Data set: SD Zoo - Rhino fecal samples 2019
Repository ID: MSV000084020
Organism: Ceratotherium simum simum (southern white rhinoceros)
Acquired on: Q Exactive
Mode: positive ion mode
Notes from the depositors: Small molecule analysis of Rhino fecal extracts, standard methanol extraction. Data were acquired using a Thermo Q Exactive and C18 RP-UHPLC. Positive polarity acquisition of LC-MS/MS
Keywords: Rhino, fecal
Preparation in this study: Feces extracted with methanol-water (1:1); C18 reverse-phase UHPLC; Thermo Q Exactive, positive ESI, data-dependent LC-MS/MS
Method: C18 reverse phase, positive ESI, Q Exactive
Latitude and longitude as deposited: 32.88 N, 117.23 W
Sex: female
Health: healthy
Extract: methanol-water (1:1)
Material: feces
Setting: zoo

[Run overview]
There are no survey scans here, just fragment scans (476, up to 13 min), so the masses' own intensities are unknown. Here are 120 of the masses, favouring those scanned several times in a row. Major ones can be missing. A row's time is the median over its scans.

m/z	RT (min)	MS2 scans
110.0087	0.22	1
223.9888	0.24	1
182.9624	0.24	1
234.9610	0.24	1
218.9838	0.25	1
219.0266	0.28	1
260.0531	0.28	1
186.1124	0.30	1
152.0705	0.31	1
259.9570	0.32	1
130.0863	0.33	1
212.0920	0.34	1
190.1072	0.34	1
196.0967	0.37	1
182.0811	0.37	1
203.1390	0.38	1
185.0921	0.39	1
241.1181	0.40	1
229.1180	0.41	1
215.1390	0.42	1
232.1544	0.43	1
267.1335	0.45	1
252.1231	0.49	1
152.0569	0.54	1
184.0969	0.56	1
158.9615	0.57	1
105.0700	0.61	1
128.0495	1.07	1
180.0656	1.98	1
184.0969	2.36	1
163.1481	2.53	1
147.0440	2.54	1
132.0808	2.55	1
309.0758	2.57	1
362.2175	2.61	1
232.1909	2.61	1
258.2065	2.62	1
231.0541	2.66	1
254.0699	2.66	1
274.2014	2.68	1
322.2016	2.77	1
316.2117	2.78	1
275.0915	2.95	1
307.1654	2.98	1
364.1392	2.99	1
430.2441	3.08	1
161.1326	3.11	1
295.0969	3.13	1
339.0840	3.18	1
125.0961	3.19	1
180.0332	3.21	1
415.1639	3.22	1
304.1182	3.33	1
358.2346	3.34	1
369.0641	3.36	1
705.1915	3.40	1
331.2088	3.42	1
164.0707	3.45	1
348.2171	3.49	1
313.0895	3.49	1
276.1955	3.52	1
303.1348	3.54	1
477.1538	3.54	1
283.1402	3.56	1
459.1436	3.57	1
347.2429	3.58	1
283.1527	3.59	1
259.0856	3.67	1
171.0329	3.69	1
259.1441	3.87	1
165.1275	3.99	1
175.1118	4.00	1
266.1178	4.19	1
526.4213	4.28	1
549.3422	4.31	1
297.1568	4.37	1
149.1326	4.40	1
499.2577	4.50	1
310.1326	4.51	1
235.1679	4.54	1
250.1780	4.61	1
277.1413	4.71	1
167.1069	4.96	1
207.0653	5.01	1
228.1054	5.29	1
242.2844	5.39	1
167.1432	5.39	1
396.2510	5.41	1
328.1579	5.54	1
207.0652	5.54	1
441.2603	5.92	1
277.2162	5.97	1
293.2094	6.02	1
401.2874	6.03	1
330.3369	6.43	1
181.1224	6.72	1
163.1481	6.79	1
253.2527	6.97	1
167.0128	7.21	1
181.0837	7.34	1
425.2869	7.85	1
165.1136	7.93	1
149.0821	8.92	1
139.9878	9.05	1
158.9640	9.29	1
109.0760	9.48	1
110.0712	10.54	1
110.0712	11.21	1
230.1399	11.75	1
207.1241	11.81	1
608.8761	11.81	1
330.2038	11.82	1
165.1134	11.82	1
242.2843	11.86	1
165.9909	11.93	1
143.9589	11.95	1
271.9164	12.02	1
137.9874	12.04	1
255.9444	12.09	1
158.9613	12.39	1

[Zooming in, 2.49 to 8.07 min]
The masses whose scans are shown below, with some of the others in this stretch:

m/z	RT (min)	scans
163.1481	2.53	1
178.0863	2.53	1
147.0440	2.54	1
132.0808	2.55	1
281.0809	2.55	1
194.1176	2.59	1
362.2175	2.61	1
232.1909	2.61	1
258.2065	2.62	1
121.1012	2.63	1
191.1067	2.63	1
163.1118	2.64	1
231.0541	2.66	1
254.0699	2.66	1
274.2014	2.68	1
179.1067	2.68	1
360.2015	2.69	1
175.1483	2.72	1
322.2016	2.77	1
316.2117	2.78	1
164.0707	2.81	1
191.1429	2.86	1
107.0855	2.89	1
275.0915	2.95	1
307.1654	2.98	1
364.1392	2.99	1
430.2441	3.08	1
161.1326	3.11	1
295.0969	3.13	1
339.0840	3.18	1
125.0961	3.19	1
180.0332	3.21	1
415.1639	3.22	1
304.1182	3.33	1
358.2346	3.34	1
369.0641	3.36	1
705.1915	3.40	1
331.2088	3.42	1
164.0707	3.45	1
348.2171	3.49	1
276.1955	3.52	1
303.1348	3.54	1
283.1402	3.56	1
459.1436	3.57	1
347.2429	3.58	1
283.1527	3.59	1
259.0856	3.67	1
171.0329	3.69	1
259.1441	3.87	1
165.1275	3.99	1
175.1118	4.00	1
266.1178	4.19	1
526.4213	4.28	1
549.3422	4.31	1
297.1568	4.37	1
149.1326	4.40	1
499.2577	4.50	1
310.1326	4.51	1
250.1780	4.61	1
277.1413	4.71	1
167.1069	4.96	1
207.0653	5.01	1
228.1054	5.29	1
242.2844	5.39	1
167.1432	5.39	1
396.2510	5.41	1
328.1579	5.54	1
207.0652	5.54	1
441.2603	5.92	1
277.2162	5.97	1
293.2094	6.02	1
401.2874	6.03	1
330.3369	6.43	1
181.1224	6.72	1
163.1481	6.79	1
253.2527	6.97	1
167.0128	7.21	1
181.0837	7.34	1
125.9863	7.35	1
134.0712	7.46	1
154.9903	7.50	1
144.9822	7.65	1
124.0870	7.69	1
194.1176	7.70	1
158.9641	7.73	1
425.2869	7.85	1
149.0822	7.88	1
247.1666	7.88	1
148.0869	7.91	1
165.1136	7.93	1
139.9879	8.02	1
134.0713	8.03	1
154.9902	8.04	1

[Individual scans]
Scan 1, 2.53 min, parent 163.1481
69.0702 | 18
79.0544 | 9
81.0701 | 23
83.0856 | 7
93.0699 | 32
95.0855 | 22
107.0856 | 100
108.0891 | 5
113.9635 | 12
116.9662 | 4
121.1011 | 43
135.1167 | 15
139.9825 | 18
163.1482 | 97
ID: The ion is C12H19+. Estimated probability 0.99.

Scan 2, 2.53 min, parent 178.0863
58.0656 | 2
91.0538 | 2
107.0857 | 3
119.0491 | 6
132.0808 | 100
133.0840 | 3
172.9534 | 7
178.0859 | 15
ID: C10H12NO2+; most likely C10H11NO2 as [M+H]+. No structure assigned. Estimated probability 0.94.
Structure candidates for C10H11NO2 [M+H]+, most likely first: 12% 1,2,3,4-Tetrahydroisoquinoline-3-carboxylic acid, O=C(O)C1Cc2ccccc2CN1; 3% O=C(O)C1NCCc2ccccc21; 85% other

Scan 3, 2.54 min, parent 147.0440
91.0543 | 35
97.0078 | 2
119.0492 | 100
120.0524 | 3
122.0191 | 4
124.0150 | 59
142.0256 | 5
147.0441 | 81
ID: The ion is C9H7O2+. Estimated probability 1.00.

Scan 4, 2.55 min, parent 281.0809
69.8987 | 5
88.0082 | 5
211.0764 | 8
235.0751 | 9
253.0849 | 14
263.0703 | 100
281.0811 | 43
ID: Fragment formulas: 263.0703 C17H11O3+, 235.0751 C16H11O2+, 211.0764 C14H11O2+. C17H13O4+; most likely C17H12O4 as [M+H]+. No structure assigned. Estimated probability 0.99.

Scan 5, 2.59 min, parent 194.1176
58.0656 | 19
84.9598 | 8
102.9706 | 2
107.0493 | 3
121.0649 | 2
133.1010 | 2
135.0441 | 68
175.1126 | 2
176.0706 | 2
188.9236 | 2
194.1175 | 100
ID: Fragment formulas: 135.0441 C8H7O2+, 107.0493 C7H7O+, 58.0656 C3H8N+. The ion is C11H16NO2+. Estimated probability 1.00.
Structure candidates for C11H16NO2 [M]+, most likely first: 32% (4-carboxyphenyl)methyl-trimethylazanium, C[N+](C)(C)Cc1ccc(C(=O)O)cc1; 5% (3-carboxyphenyl)methyl-trimethylazanium, C[N+](C)(C)Cc1cccc(C(=O)O)c1; 63% other

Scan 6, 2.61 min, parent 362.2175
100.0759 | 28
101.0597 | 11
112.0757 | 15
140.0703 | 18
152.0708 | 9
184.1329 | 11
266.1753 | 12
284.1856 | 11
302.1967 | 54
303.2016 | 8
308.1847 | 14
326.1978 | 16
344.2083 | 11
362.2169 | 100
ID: Assigned ions: 302.1967 C15H28NO5+, 266.1753 C15H24NO3+, 140.0703 C7H10NO2+, 112.0757 C6H10NO+, 101.0597 C5H9O2+, 100.0759 C5H10NO+. C17H32NO7+; most likely C17H31NO7 as [M+H]+. No structure assigned. Estimated probability 0.86.

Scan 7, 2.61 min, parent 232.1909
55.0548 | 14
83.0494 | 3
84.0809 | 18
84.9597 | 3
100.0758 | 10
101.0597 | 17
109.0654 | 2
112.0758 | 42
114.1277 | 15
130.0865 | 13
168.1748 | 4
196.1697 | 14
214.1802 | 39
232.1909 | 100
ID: Fragments: 214.1802 C12H24NO2+, 112.0758 C6H10NO+, 101.0597 C5H9O2+, 84.0809 C5H10N+. C12H26NO3+; most likely C12H25NO3 as [M+H]+. No structure assigned. Estimated probability 0.99.

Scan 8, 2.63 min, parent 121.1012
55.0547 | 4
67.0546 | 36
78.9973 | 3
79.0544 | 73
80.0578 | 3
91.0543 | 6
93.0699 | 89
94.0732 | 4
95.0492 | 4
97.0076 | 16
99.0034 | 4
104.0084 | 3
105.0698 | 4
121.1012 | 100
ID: The ion is C9H13+. Estimated probability 1.00.

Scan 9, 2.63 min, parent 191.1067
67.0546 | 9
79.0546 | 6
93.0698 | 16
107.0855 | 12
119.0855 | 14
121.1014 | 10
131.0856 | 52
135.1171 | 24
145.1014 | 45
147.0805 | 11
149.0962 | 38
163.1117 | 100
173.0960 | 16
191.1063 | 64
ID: Assigned ions: 163.1117 C11H15O+, 149.0962 C10H13O+, 145.1014 C11H13+, 131.0856 C10H11+. The ion is C12H15O2+. Estimated probability 1.00.

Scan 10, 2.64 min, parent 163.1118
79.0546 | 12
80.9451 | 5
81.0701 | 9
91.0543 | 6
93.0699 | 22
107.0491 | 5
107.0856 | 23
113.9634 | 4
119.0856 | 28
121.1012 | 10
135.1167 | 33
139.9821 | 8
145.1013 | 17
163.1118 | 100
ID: Peaks explained: 135.1167 C10H15+, 119.0856 C9H11+. The ion is C11H15O+. Estimated probability 1.00.

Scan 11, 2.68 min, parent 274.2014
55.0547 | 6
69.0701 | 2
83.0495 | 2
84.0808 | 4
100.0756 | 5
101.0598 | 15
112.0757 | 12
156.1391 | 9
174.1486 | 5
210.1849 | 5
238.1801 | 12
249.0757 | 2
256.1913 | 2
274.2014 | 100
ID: C14H28NO4+; most likely C14H27NO4 as [M+H]+. No structure assigned. Estimated probability 0.99.
Structure candidates for C14H27NO4 [M+H]+, most likely first: 16% O=C(O)CCCCCCCCNCCCCC(=O)O (in silico); 84% other

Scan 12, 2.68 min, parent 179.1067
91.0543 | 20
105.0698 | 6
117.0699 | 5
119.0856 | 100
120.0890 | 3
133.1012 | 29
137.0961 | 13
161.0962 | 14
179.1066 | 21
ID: Assigned ions: 133.1012 C10H13+, 119.0856 C9H11+, 91.0543 C7H7+. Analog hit: 3-hydroxy-4,6-nonadienoic acid | CCC=CC=CC(O)CC(=O)O | [M+H-H2O]+ | delta +26.0157 | +C2H2. That gives C11H15O2+. Likely change: C2H2 more (two carbons and a double bond). Treat the relationship as a lead only.

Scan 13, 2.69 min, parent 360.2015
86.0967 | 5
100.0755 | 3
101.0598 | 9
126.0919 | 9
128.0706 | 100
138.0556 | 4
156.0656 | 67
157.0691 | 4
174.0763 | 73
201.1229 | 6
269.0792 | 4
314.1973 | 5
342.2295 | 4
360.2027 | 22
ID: Fragments: 314.1973 C16H28NO5+, 174.0763 C7H12NO4+, 156.0656 C7H10NO3+, 128.0706 C6H10NO2+, 126.0919 C7H12NO+, 101.0598 C5H9O2+. C17H30NO7+; most likely C17H29NO7 as [M+H]+. No structure assigned. Estimated probability 0.90.

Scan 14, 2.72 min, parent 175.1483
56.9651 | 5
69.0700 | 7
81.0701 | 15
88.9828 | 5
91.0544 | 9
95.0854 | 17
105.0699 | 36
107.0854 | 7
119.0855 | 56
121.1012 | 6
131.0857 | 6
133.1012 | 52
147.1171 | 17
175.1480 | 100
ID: The ion is C13H19+. Estimated probability 1.00.
Structure candidates for C13H20O [M+H-H2O]+, most likely first: 12% 2,5,5-trimethyl-1,3,6,7-tetrahydronaphthalen-2-ol, CC1(O)CC=C2C(=CCCC2(C)C)C1; 3% CC1=CC2=CC(O)CC(C)(C)C2CC1 (in silico); 85% other

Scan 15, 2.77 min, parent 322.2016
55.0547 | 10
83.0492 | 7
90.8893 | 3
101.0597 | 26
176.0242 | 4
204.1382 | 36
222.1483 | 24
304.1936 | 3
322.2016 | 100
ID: The ion is C18H28NO4+. Estimated probability 1.00.

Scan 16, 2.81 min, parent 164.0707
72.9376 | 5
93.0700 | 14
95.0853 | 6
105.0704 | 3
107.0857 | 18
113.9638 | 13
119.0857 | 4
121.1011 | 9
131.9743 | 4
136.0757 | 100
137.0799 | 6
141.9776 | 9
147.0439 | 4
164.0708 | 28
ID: The ion is C9H10NO2+. Estimated probability 0.98.
Structure candidates for C9H11NO3 [M+H-H2O]+, most likely first: 15% Tyrosine, NC(Cc1ccc(O)cc1)C(=O)O; 5% 2-(2-imino-6-oxocyclohexylidene)propanoic acid, CC(C(=O)O)=C1C(=N)CCCC1=O; 4% CC(=O)c1c(CO)cnc(C)c1O; 3% 3-Hydroxyphenylalanine, NC(Cc1cccc(O)c1)C(=O)O; 73% other

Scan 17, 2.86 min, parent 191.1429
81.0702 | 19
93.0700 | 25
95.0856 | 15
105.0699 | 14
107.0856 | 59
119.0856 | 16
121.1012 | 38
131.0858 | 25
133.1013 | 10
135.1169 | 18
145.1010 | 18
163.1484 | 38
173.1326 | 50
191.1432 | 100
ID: The ion is C13H19O+. Estimated probability 1.00.

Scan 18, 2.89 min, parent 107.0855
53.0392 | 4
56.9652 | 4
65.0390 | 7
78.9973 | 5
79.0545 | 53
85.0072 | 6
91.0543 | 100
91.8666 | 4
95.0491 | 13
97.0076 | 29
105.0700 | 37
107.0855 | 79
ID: Peaks explained: 91.0543 C7H7+, 79.0545 C6H7+, 65.0390 C5H5+. The ion is C8H11+. Estimated probability 1.00.
Structure candidates for C8H12O [M+H-H2O]+, most likely first: 7% 2,5-dimethylcyclohexa-2,4-dien-1-ol, CC1=CC=C(C)C(O)C1; 6% 1,5-dimethylcyclohexa-2,4-dien-1-ol, CC1=CC=CC(C)(O)C1; 5% 1,4-dimethylcyclohexa-2,4-dien-1-ol, CC1=CCC(C)(O)C=C1; 82% other

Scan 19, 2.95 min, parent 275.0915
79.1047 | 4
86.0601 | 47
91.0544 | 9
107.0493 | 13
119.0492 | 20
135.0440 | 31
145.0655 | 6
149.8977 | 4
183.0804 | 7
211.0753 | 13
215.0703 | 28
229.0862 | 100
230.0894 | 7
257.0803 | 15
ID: Fragments: 229.0862 C14H13O3+, 215.0703 C13H11O3+, 135.0440 C8H7O2+. C15H15O5+; most likely C15H14O5 as [M+H]+. No structure assigned. Estimated probability 0.99. Class: Stilbenes.

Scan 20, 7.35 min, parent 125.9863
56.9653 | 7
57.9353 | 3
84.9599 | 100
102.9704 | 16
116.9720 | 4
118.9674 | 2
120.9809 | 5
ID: Probably not a sample metabolite as such: calcium adduct ion, CaC3H4NO2+. Estimated probability 0.65.

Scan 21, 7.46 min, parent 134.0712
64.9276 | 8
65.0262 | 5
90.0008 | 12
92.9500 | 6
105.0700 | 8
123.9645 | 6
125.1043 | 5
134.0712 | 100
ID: Ion formula probably C7H8N3+. A better scan would help confirm this.

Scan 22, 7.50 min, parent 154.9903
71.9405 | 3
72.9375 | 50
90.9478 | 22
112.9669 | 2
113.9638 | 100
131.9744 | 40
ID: Likely inorganic or metal-containing ion. Estimated probability 0.80.

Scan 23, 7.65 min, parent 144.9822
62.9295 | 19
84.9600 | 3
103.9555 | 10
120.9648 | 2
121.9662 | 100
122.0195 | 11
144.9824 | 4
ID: Likely inorganic or metal-containing ion. Estimated probability 0.80.

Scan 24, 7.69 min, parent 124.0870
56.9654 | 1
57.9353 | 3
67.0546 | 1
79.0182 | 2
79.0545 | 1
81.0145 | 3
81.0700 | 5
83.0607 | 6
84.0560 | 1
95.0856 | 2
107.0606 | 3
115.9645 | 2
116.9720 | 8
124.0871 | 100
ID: The ion is C6H10N3+.

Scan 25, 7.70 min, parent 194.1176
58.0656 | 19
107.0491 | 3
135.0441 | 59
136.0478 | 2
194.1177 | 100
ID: Fragments: 135.0441 C8H7O2+, 107.0491 C7H7O+, 58.0656 C3H8N+. [M]+ of C11H16NO2; best candidate, uncertain: (4-carboxyphenyl)methyl-trimethylazanium, C[N+](C)(C)Cc1ccc(C(=O)O)cc1. Estimated probability 0.58.
Structure candidates for C11H16NO2 [M]+, most likely first: 58% (4-carboxyphenyl)methyl-trimethylazanium, C[N+](C)(C)Cc1ccc(C(=O)O)cc1; 6% (3-carboxyphenyl)methyl-trimethylazanium, C[N+](C)(C)Cc1cccc(C(=O)O)c1; 36% other

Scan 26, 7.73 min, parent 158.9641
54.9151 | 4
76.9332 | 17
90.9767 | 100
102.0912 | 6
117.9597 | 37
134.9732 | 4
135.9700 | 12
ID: Likely salt cluster ion. Estimated probability 0.80.

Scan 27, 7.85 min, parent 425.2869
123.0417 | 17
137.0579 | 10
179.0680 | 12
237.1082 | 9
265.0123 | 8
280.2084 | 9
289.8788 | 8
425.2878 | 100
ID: The ion is C22H42NaO6+. A better scan would help confirm this. Estimated probability 0.94.
Structure candidates for C22H42O6 [M+Na]+, most likely first: 24% Span 40, CCCCCCCCCCCCCCCC(=O)OCC(O)C1OCC(O)C1O; 76% other

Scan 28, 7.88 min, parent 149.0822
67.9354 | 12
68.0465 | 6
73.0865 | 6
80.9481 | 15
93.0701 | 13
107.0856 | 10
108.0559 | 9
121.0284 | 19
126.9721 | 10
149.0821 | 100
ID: Ion formula probably C7H9N4+. This spectrum alone may not be enough to confirm it.

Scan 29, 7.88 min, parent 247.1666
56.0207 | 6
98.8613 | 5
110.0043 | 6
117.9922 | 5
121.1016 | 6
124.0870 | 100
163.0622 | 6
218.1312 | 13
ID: Ion formula probably C12H19N6+. A better scan would help confirm this. Estimated probability 0.78.

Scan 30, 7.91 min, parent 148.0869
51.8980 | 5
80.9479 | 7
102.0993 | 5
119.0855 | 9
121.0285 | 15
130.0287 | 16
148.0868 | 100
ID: Ion formula probably C8H10N3+. A better scan would help confirm this.

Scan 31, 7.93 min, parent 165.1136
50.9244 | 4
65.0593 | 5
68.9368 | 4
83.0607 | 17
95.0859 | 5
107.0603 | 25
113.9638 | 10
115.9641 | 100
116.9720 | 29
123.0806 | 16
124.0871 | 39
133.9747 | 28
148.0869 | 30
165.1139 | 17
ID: Ion formula probably C8H13N4+. Some main peaks are unassigned, so the spectrum may be mixed.

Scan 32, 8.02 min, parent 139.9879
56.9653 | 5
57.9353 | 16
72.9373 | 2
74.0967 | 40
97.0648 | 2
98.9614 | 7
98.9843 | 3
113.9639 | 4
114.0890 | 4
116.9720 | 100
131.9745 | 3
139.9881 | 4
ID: Likely inorganic or metal-containing ion. Estimated probability 0.80.

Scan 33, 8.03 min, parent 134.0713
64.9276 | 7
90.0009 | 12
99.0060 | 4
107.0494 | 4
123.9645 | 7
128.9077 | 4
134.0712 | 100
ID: Ion formula probably C7H8N3+. A better scan would help confirm this.

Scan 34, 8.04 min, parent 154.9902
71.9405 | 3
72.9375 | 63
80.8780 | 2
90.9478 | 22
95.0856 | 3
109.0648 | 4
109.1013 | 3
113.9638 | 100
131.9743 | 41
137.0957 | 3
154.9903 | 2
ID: Likely inorganic or metal-containing ion. Estimated probability 0.80.

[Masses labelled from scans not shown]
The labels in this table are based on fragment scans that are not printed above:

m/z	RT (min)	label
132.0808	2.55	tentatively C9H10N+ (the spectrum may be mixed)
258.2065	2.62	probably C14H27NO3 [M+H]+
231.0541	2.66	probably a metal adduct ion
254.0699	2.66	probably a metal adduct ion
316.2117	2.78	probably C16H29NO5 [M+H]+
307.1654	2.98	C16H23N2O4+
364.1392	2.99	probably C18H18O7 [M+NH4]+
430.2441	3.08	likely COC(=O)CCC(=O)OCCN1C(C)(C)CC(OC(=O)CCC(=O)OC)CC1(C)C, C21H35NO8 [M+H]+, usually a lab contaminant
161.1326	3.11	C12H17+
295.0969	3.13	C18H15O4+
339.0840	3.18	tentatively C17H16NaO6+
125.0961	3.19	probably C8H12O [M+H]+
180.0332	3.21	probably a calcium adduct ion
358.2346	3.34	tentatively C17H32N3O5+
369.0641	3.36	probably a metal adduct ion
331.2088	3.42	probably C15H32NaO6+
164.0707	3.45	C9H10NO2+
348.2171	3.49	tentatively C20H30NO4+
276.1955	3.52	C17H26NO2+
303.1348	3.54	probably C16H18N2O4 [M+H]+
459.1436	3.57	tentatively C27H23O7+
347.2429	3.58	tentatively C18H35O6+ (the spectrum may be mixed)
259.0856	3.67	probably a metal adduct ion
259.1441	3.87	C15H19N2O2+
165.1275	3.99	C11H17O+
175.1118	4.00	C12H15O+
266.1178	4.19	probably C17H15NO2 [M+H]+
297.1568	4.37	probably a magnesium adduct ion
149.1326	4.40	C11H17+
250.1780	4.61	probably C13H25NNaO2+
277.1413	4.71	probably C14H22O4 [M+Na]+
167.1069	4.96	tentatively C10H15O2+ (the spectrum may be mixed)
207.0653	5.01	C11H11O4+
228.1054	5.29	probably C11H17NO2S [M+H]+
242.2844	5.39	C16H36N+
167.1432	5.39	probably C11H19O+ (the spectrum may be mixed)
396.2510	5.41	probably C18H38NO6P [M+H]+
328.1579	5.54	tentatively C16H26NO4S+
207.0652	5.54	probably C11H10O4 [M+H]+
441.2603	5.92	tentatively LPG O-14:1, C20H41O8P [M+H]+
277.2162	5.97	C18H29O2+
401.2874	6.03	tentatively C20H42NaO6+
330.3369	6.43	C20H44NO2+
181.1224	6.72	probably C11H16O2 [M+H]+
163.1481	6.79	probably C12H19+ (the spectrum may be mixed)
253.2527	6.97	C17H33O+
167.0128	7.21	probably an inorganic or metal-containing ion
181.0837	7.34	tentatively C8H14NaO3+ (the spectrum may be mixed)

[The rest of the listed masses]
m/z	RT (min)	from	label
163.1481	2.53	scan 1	C12H19+
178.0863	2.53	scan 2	probably C10H11NO2 [M+H]+
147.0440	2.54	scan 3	C9H7O2+
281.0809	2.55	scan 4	probably C17H12O4 [M+H]+
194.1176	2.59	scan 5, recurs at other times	C11H16NO2+ (perhaps background, or a peak's tail)
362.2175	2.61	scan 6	probably C17H31NO7 [M+H]+
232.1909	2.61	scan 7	probably C12H25NO3 [M+H]+
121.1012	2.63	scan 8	C9H13+
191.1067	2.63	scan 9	C12H15O2+
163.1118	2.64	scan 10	C11H15O+
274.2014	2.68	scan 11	probably C14H27NO4 [M+H]+
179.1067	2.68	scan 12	C11H15O2+
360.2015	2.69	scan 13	probably C17H29NO7 [M+H]+
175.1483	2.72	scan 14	C13H19+
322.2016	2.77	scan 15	C18H28NO4+
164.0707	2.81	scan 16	C9H10NO2+
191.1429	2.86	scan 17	C13H19O+
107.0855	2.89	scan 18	C8H11+
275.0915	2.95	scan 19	probably C15H14O5 [M+H]+
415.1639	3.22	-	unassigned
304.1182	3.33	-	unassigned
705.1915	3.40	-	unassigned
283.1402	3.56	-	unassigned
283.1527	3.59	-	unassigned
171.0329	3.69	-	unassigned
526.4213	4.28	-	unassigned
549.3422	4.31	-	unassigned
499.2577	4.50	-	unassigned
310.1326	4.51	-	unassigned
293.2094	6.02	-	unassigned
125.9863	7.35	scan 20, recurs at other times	probably a calcium adduct ion (perhaps background, or a peak's tail)
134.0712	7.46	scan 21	tentatively C7H8N3+
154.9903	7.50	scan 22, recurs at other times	probably an inorganic or metal-containing ion (perhaps background, or a peak's tail)
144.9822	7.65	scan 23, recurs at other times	probably an inorganic or metal-containing ion (perhaps background, or a peak's tail)
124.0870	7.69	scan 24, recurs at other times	probably C6H10N3+ (perhaps background, or a peak's tail)
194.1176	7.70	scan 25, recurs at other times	tentatively (4-carboxyphenyl)methyl-trimethylazanium, C11H16NO2 [M]+, usually a lab contaminant (perhaps background, or a peak's tail)
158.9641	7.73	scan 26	probably a salt cluster ion
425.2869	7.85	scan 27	probably C22H42NaO6+
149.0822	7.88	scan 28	tentatively C7H9N4+
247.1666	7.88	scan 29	tentatively C12H19N6+
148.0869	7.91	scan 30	tentatively C8H10N3+
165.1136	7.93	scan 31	tentatively C8H13N4+ (the spectrum may be mixed)
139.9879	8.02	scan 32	probably an inorganic or metal-containing ion
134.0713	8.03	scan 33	tentatively C7H8N3+
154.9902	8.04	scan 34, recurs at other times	probably an inorganic or metal-containing ion (perhaps background, or a peak's tail)